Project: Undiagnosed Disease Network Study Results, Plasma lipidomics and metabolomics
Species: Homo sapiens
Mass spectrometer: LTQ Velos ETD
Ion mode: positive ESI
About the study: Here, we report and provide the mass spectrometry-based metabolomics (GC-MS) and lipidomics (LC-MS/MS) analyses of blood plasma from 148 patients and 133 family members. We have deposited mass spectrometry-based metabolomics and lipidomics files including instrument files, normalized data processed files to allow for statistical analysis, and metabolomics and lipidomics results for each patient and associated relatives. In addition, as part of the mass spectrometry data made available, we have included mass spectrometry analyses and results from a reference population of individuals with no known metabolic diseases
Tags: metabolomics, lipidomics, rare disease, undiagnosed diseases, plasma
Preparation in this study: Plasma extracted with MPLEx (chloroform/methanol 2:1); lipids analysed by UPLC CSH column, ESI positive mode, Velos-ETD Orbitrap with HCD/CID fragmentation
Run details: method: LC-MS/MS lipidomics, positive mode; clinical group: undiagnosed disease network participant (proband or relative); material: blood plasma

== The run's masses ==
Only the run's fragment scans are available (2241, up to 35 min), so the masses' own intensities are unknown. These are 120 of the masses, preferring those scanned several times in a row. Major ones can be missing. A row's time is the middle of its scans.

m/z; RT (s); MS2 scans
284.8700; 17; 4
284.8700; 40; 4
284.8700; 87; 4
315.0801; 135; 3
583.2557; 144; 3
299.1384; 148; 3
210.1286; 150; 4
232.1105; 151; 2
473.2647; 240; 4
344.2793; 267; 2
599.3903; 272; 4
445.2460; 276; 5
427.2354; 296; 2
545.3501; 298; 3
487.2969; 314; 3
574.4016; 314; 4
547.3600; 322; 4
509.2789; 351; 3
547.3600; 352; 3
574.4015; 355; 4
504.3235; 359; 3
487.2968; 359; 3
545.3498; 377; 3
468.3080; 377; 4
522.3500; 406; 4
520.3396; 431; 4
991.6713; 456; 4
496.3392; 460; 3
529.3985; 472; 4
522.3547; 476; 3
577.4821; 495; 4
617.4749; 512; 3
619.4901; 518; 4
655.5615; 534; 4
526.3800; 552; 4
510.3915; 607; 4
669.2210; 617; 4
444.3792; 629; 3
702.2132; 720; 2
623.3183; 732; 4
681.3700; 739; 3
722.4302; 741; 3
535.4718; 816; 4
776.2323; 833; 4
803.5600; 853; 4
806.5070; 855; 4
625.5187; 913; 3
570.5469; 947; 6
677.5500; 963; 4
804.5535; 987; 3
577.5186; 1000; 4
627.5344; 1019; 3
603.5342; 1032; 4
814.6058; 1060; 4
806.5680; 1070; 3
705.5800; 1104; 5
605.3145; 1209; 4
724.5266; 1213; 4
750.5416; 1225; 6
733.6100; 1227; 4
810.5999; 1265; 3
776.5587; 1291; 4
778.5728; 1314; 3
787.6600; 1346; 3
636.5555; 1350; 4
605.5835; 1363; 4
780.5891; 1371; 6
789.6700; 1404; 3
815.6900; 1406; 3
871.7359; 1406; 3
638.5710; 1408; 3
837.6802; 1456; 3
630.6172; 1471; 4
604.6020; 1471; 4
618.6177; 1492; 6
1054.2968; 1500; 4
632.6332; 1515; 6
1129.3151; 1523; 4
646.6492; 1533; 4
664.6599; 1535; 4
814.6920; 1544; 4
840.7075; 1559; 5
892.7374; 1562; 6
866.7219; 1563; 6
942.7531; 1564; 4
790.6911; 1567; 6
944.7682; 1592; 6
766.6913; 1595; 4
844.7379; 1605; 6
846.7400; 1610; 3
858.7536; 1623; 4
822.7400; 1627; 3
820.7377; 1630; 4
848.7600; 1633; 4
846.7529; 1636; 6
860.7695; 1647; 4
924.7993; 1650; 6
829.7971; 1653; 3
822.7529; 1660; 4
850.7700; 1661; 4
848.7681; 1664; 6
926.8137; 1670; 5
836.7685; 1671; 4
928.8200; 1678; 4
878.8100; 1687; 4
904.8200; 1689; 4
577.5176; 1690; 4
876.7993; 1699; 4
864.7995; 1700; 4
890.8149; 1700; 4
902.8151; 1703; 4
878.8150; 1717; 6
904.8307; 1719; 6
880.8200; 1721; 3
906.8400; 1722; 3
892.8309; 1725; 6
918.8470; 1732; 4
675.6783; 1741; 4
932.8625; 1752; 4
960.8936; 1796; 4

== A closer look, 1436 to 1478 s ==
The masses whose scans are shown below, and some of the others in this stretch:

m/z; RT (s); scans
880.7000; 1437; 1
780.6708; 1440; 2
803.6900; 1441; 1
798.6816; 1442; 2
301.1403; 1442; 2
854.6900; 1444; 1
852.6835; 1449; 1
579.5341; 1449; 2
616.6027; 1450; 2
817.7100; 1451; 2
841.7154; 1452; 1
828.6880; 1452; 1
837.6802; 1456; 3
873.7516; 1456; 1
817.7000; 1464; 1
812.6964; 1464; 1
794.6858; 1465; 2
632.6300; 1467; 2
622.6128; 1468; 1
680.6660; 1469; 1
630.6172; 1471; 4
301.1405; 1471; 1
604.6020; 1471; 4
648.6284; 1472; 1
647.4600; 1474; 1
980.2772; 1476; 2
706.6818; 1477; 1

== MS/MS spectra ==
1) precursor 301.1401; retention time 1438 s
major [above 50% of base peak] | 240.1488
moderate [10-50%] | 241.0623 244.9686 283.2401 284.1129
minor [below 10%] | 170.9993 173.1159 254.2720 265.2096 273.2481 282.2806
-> C16H22NaO4+; most likely C16H22O4 as [M+Na]+. No structure assigned. Confidence 0.89. Class: Benzene and substituted derivatives. This ion alone may not settle the call.
Fragment ions: 240.1488 = C15H21NaO+•

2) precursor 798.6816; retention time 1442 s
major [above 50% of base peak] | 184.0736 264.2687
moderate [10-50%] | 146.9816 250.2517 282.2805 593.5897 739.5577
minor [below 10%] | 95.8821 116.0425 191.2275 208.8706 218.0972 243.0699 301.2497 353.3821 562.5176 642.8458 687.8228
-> Level 3: HexCer 18:1;O2/23:0 | C47H91NO8 | [M+H]+. Double-bond positions are not determined.
Fragment ions: 264.2687 = C18H34N+

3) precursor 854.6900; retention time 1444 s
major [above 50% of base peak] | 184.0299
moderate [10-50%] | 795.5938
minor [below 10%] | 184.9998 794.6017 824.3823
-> Tentative composition C50H95NO7P+. What was isolated is the M+2 isotope of that ion. Confidence 0.62.

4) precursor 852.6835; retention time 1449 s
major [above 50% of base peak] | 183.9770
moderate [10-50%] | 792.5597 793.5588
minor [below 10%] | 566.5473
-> Tentative composition C50H95NO7P+. This scan alone may not settle the call. Confidence 0.79.

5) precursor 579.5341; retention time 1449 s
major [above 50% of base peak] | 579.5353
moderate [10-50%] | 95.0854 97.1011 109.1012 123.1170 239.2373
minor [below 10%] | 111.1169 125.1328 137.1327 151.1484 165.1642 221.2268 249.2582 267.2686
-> The ion is C37H71O4+. Confidence 1.00. Class: Glycerolipids.
Fragment ions: 579.5353 = precursor | 267.2686 = C18H35O+ | 249.2582 = C18H33+ | 239.2373 = C16H31O+ | 221.2268 = C16H29+ | 165.1642 = C12H21+ | 151.1484 = C11H19+ | 137.1327 = C10H17+ | 125.1328 = C9H17+ | 123.1170 = C9H15+ | 111.1169 = C8H15+ | 109.1012 = C8H13+ | 97.1011 = C7H13+ | 95.0854 = C7H11+

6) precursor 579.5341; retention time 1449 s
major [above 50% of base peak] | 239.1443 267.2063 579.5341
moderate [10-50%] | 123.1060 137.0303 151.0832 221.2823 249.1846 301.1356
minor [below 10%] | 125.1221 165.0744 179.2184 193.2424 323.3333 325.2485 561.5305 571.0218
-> Tentative composition C37H71O4+.

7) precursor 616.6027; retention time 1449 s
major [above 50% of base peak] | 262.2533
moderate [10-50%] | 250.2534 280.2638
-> The ion is C41H78NO2+. Confidence 0.99. Class: Fatty Acyls.
Fragment ions: 280.2638 = C18H34NO+ | 262.2533 = C18H32N+ | 250.2534 = C17H32N+

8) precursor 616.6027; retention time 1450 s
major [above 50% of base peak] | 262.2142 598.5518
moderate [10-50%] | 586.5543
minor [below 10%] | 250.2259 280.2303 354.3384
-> The ion is C41H78NO2+. This scan alone may not settle the call.

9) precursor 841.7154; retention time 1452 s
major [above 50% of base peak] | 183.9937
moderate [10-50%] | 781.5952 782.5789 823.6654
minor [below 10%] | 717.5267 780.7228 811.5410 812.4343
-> The ion is C49H98N2O6P+. This scan alone may not settle the call.

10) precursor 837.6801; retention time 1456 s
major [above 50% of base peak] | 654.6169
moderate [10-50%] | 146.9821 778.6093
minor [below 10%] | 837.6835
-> Probably SM 42:1;O2, C47H95N2O6P, as [M+Na]+. Confidence 0.83.
Fragment ions: 837.6835 = precursor | 778.6093 = C44H86NNaO6P+ (loss of C3H9N) | 146.9821 = C2H5NaO4P+

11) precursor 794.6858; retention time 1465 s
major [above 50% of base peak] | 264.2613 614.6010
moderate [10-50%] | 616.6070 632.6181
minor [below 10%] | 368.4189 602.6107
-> The ion is C48H92NO7+. This scan alone may not settle the call.

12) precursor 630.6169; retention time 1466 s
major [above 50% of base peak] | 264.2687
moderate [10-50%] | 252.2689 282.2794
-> A weak lead: Cer 42:2;O2, C42H81NO3, [M+H-H2O]+. Confidence 0.67.
Fragment ions: 282.2794 = C18H36NO+ | 264.2687 = C18H34N+ | 252.2689 = C17H34N+

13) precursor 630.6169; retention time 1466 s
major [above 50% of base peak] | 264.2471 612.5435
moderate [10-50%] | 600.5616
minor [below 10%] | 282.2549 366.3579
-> Tentative composition C42H80NO2+. This scan alone may not settle the call. Some main peaks are unassigned, so the spectrum may be mixed.

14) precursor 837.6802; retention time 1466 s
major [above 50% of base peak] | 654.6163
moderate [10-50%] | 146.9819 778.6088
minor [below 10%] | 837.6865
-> Probably SM 42:1;O2, C47H95N2O6P, as [M+Na]+. Confidence 0.83.
Fragment ions: 837.6865 = precursor | 778.6088 = C44H86NNaO6P+ (loss of C3H9N) | 654.6163 = C42H81NNaO2+ | 146.9819 = C2H5NaO4P+

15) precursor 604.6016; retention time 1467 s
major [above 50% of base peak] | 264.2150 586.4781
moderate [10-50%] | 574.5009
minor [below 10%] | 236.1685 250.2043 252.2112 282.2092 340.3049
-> The ion is C40H78NO2+. This scan alone may not settle the call. Some main peaks are unassigned, so the spectrum may be mixed.

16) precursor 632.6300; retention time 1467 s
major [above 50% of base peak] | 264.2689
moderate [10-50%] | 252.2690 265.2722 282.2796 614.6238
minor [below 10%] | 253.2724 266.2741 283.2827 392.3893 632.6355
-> C42H82NO2+; most likely C42H83NO3 as [M+H-H2O]+. No structure assigned. Confidence 0.99. Class: Sphingolipids.
Fragment ions: 632.6355 = precursor | 614.6238 = C42H80NO+ (loss of H2O) | 282.2796 = C18H36NO+ | 264.2689 = C18H34N+ | 252.2690 = C17H34N+

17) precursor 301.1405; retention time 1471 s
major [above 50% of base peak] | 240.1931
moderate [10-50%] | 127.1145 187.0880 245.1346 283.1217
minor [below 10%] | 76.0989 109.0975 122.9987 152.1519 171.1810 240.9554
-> The ion is C16H22NaO4+. This ion alone may not settle the call. Some main peaks are unassigned, so the spectrum may be mixed.

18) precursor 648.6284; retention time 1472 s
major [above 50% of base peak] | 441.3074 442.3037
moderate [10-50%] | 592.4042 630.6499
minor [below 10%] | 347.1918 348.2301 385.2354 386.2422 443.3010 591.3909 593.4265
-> The ion is C42H82NO3+. This scan alone may not settle the call. Some main peaks are unassigned, so the spectrum may be mixed.

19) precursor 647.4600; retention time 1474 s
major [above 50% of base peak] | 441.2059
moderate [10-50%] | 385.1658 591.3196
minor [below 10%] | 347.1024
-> The ion is C42H64O3P+. This scan alone may not settle the call. Some main peaks are unassigned, so the spectrum may be mixed.

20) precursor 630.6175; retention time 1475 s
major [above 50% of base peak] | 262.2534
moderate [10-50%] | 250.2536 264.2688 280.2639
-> The ion is C42H80NO2+. Confidence 1.00. Class: Fatty Acyls.
Fragment ions: 280.2639 = C18H34NO+ | 264.2688 = C18H34N+ | 262.2534 = C18H32N+ | 250.2536 = C17H32N+

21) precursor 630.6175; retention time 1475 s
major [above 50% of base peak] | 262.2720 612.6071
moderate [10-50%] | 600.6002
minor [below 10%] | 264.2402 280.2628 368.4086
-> C42H80NO2+; most likely C42H81NO3 as [M+H-H2O]+. No structure assigned. This scan alone may not settle the call. Confidence 0.75.
Fragment ions: 612.6071 = C42H78NO+ (loss of H2O) | 280.2628 = C18H34NO+

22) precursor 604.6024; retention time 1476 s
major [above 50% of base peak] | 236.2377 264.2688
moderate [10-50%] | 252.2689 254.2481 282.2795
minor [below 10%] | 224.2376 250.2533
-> Cer 40:1;O2, C40H79NO3, [M+H-H2O]+; ceramide by its class-specific fragments. Sum composition; the individual chains are not resolved.
Fragment ions: 282.2795 = C18H36NO+ | 264.2688 = C18H34N+ | 254.2481 = C16H32NO+ | 252.2689 = C17H34N+ | 250.2533 = C17H32N+ | 236.2377 = C16H30N+ | 224.2376 = C15H30N+

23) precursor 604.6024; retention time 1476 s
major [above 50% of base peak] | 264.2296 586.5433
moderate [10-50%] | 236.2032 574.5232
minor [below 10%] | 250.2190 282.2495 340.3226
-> The ion is C40H78NO2+. This scan alone may not settle the call. Some main peaks are unassigned, so the spectrum may be mixed.

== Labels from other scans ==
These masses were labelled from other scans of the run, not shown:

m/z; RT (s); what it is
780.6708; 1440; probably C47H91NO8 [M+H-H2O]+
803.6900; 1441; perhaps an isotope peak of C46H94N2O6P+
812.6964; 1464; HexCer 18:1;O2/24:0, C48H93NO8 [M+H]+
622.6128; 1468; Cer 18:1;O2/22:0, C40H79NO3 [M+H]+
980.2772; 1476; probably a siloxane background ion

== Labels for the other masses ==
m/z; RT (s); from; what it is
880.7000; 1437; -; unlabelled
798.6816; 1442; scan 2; HexCer 18:1;O2/23:0, C47H91NO8 [M+H]+
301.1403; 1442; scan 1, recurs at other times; probably C16H22O4 [M+Na]+ (perhaps background, or a peak's tail)
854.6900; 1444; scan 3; perhaps an isotope peak of C50H95NO7P+
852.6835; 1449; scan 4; tentatively C50H95NO7P+
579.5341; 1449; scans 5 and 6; C37H71O4+
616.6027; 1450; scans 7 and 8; C41H78NO2+
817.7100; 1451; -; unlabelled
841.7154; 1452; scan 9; probably C49H98N2O6P+
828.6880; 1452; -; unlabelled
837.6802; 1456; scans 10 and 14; likely SM 42:1;O2, C47H95N2O6P [M+Na]+
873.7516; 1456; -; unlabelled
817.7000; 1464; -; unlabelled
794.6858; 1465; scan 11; probably C48H92NO7+
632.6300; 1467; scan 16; probably C42H83NO3 [M+H-H2O]+
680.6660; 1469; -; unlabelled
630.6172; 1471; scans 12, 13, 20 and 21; tentatively Cer 42:2;O2, C42H81NO3 [M+H-H2O]+
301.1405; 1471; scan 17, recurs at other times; probably C16H22NaO4+ (the spectrum may be mixed) (perhaps background, or a peak's tail)
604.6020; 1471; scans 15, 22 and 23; Cer 40:1;O2, C40H79NO3 [M+H-H2O]+
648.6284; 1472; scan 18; probably C42H82NO3+ (the spectrum may be mixed)
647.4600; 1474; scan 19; probably C42H64O3P+ (the spectrum may be mixed)
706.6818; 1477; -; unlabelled